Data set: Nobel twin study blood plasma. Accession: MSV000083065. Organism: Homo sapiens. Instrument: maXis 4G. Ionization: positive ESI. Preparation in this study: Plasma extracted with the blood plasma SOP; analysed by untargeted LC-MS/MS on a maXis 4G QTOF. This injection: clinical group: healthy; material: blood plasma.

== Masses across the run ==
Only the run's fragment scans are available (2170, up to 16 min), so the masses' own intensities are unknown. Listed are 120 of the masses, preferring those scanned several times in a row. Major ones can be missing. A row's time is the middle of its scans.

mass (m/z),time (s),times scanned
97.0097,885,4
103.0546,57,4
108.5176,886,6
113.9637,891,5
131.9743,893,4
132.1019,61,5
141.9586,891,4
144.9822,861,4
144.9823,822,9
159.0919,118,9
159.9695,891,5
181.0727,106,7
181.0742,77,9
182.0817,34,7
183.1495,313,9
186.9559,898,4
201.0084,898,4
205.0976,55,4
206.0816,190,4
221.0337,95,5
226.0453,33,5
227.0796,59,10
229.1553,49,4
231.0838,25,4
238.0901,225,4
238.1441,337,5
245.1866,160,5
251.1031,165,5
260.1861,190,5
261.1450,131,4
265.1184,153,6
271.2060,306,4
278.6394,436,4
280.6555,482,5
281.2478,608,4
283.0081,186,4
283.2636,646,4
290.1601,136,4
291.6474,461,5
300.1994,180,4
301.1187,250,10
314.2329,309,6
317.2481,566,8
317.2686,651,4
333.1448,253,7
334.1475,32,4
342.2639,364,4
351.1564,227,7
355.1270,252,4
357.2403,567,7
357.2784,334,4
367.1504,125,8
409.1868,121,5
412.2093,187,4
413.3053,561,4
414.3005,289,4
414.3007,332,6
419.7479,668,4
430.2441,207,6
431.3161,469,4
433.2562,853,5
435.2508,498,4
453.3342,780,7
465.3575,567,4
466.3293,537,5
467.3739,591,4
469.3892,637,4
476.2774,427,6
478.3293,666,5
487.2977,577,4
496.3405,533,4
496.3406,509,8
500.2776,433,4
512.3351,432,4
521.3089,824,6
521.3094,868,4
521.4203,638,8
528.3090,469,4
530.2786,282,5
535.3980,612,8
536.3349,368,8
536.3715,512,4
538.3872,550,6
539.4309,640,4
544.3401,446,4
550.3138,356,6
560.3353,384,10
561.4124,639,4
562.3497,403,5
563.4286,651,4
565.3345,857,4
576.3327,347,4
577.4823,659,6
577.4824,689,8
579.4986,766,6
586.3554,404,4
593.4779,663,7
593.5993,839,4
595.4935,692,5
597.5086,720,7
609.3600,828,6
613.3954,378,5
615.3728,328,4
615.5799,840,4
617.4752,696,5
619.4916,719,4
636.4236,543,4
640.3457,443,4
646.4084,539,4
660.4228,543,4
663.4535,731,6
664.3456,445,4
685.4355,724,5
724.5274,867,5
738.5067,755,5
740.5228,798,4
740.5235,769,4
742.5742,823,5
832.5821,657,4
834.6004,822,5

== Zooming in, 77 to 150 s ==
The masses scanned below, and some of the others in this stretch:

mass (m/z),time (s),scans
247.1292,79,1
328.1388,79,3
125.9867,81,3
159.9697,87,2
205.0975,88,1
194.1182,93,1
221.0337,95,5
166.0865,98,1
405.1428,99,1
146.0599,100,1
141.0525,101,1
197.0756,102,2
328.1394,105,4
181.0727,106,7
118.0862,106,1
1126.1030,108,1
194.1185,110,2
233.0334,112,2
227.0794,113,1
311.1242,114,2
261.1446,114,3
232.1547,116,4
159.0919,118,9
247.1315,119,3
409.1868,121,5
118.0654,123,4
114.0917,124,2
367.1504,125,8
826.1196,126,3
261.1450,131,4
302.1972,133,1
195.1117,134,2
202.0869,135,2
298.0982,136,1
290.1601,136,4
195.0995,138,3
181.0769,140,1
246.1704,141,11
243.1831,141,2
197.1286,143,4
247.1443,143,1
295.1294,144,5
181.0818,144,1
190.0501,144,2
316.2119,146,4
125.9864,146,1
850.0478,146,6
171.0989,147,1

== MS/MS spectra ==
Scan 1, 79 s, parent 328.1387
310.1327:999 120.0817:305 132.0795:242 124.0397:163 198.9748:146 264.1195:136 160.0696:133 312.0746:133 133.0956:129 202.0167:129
Ion C15H22NO7+, likely [M+H]+ of C15H21NO7; structure open.

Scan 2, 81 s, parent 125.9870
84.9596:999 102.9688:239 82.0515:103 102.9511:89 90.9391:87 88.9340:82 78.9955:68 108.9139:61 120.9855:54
Reads as inorganic or metal-containing ion.

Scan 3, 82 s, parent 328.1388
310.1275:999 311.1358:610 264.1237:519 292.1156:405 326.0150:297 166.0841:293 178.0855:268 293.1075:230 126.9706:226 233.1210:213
Tentative composition C15H22NO7+.

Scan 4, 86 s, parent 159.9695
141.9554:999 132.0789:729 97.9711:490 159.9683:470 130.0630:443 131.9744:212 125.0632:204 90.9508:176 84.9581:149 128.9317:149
Reads as inorganic or metal-containing ion.

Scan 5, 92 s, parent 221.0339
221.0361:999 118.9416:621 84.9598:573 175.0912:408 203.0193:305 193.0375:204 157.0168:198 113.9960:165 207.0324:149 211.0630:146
Precursor loses CH2O2 + H2O to 157.0168.

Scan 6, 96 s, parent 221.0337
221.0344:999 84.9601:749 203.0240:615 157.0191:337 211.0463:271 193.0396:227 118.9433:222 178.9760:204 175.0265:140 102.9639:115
Precursor loses H2O to 203.0240, CO to 193.0396.

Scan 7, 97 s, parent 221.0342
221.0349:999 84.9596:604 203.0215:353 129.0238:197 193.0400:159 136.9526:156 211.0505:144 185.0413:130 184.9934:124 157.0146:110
Precursor loses CO to 193.0400.

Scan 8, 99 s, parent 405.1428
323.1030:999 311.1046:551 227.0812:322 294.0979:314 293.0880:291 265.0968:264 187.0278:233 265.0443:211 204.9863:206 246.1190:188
No confident match or formula.

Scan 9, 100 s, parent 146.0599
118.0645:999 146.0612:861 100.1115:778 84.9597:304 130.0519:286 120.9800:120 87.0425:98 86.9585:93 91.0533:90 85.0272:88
The ion is C9H8NO+.

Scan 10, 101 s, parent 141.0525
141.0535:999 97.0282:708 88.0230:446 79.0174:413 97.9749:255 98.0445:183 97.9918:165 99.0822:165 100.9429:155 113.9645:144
By mass alone: 97.0282 C5H5O2+, 79.0174 C5H3O+.

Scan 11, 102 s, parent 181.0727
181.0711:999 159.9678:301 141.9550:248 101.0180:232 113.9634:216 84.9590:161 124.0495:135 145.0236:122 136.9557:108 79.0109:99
The ion is C7H9N4O2+. A better scan would help confirm this. Some main peaks are unassigned, so the spectrum may be mixed.

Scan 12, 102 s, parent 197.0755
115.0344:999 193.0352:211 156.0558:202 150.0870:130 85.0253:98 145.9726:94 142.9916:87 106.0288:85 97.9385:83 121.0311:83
Not annotated.

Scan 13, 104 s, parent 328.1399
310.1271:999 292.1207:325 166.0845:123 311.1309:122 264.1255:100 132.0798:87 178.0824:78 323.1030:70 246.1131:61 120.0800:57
The ion is C15H22NO7+.

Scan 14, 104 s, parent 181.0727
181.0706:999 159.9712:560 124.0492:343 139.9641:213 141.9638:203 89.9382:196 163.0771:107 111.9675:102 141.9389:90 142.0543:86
Tentative composition C7H9N4O2+. A better scan would help confirm this. Some main peaks are unassigned, so the spectrum may be mixed.

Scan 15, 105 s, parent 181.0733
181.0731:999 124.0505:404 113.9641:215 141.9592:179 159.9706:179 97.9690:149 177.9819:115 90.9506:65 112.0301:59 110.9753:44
Reads as inorganic or metal-containing ion. A better scan would help confirm this.

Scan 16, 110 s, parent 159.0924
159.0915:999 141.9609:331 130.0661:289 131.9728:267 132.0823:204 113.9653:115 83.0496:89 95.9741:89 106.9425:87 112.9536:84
The ion is C10H11N2+. A better scan would help confirm this.

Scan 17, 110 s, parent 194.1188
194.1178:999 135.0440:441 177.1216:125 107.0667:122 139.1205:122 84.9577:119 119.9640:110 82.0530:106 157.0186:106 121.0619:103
Precursor loses C3H9N to 135.0440.

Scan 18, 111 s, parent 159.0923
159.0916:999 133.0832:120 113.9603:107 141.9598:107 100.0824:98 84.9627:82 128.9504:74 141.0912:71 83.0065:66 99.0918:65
Tentative composition C10H11N2+. A better scan would help confirm this.

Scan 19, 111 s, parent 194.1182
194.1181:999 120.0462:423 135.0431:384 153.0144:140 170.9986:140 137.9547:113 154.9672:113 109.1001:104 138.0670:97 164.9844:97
The ion is C11H16NO2+. A better scan would help confirm this.

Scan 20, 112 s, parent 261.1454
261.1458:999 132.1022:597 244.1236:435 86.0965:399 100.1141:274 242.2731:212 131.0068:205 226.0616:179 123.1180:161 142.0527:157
[M+H]+ of C11H20N2O5; a weak lead is gamma-Glutamylleucine, CC(C)CC(NC(=O)CCC(N)C(=O)O)C(=O)O or something close to it. Some main peaks are unassigned, so the spectrum may be mixed.

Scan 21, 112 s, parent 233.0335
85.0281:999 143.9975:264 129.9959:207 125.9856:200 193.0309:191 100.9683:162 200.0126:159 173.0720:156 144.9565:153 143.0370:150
By mass alone: 85.0281 C4H5O2+.

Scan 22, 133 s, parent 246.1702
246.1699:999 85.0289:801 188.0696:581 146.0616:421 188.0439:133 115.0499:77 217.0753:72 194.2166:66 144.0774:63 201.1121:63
The ion is C12H24NO4+.

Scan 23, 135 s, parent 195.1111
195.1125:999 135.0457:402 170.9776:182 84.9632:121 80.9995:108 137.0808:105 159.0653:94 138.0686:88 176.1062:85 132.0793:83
By mass alone: 137.0808 C5H13O4+.

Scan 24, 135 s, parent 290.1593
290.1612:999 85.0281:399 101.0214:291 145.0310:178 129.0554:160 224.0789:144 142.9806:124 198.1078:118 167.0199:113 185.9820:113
By mass alone: 85.0281 C4H5O2+.

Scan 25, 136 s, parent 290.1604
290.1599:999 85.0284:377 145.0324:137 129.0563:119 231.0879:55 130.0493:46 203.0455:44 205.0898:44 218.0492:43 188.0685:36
Tentative composition C14H20N5O2+. Possibly formed in the source.
Peak formulas, by exact mass: 85.0284: C4H5O2+; 129.0563: C9H7N+•; 231.0879: C11H11N4O2+ loss of C3H9N; 290.1599: C14H20N5O2+ (precursor)

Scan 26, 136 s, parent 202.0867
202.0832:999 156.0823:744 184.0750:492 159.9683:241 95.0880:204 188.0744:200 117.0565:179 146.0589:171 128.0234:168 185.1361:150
Precursor loses H2O to 184.0750.

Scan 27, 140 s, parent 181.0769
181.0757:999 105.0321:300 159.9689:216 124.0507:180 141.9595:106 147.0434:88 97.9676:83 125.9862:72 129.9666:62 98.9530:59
No annotation.

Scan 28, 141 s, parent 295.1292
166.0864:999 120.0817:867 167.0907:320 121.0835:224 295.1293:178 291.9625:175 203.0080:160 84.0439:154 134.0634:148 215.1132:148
[M+H]+ of C14H18N2O5; a weak lead is Glutamylphenylalanine, NC(CCC(=O)NC(Cc1ccccc1)C(=O)O)C(=O)O or something close to it. Likely class: Carboxylic acids and derivatives.
Ranked candidates for C14H18N2O5 [M+H]+: Glutamylphenylalanine, NC(CCC(=O)NC(Cc1ccccc1)C(=O)O)C(=O)O: 36%; CC(=O)NC(CO)C(=O)NC(Cc1ccccc1)C(=O)O: 5%; not listed: 59%
Peak formulas, by exact mass: 84.0439: C4H6NO+; 120.0817: C8H10N+; 166.0864: C9H12NO2+; 295.1293: C14H19N2O5+ (precursor)

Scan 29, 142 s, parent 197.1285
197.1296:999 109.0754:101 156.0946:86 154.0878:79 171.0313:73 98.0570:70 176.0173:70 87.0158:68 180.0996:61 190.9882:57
Tentative composition C10H17N2O2+.

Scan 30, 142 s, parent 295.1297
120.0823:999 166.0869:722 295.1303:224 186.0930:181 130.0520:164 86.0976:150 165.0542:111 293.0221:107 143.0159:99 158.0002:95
The ion is C14H19N2O5+.

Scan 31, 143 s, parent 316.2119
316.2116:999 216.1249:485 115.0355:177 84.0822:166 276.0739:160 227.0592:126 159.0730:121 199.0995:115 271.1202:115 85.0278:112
Tentative composition C16H30NO5+. A better scan would help confirm this.

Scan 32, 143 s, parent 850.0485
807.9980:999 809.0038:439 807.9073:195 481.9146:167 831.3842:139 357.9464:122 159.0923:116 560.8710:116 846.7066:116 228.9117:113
By mass alone: 159.0923 C10H11N2+.

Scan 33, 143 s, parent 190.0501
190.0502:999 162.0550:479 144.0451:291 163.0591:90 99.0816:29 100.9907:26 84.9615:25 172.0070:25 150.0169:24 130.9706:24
Ion C10H8NO3+, likely [M+H]+ of C10H7NO3; structure open. A better scan would help confirm this.
Peak formulas, by exact mass: 144.0451: C9H6NO+ loss of CH2O2; 162.0550: C9H8NO2+ loss of CO; 190.0502: C10H8NO3+ (precursor)

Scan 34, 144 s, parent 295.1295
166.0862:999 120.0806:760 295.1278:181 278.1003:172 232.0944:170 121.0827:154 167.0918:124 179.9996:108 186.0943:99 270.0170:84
[M+H]+ of C14H18N2O5; best candidate, uncertain: Glutamylphenylalanine, NC(CCC(=O)NC(Cc1ccccc1)C(=O)O)C(=O)O. Likely class: Carboxylic acids and derivatives.
Ranked candidates for C14H18N2O5 [M+H]+: Glutamylphenylalanine, NC(CCC(=O)NC(Cc1ccccc1)C(=O)O)C(=O)O: 56%; not listed: 44%
Peak formulas, by exact mass: 120.0806: C8H10N+; 166.0862: C9H12NO2+; 295.1278: C14H19N2O5+ (precursor)

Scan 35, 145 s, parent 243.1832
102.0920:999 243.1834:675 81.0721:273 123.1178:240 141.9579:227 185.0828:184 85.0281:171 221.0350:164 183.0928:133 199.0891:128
By mass alone: 102.0920 C5H12NO+.

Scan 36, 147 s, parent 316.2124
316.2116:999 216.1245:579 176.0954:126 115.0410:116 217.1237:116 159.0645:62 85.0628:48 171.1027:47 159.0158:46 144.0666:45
Tentative composition C16H30NO5+.

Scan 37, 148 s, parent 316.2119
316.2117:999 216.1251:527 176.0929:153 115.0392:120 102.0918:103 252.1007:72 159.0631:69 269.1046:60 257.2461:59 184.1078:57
Tentative composition C16H30NO5+.

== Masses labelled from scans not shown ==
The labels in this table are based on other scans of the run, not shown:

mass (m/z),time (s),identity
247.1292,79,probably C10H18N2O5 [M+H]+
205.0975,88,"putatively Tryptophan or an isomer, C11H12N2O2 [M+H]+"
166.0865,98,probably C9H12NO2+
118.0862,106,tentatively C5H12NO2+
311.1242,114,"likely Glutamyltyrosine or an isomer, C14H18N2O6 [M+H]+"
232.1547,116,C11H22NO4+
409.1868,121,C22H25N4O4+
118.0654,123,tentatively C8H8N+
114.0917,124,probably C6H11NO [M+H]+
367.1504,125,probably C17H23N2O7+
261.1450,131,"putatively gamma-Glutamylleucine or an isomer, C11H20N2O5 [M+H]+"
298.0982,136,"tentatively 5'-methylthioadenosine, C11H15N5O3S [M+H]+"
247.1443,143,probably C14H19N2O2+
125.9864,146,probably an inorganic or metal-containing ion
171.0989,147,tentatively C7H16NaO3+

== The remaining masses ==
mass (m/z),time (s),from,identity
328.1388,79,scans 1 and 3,probably C15H21NO7 [M+H]+
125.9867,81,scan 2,probably an inorganic or metal-containing ion
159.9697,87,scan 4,probably an inorganic or metal-containing ion
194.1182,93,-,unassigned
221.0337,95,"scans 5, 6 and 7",unassigned
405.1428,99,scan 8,unassigned
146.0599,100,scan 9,probably C9H8NO+
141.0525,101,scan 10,unassigned
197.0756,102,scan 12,unassigned
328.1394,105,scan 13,probably C15H22NO7+
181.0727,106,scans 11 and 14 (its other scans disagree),probably C7H9N4O2+ (the spectrum may be mixed)
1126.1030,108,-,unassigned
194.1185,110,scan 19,probably C11H16NO2+
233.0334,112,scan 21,unassigned
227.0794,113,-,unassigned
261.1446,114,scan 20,"tentatively gamma-Glutamylleucine or an isomer, C11H20N2O5 [M+H]+ (the spectrum may be mixed)"
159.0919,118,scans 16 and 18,probably C10H11N2+
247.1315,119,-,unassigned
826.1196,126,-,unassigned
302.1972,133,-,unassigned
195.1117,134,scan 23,unassigned
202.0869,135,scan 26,unassigned
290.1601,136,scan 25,tentatively C14H20N5O2+
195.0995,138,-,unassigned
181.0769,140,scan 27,unassigned
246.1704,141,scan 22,probably C12H24NO4+
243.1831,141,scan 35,unassigned
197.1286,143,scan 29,tentatively C10H17N2O2+
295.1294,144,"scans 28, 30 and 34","tentatively Glutamylphenylalanine or an isomer, C14H18N2O5 [M+H]+"
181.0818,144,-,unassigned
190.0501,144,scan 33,probably C10H7NO3 [M+H]+
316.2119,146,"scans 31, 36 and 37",tentatively C16H30NO5+
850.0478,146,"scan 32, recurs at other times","unassigned (perhaps background, or a peak's tail)"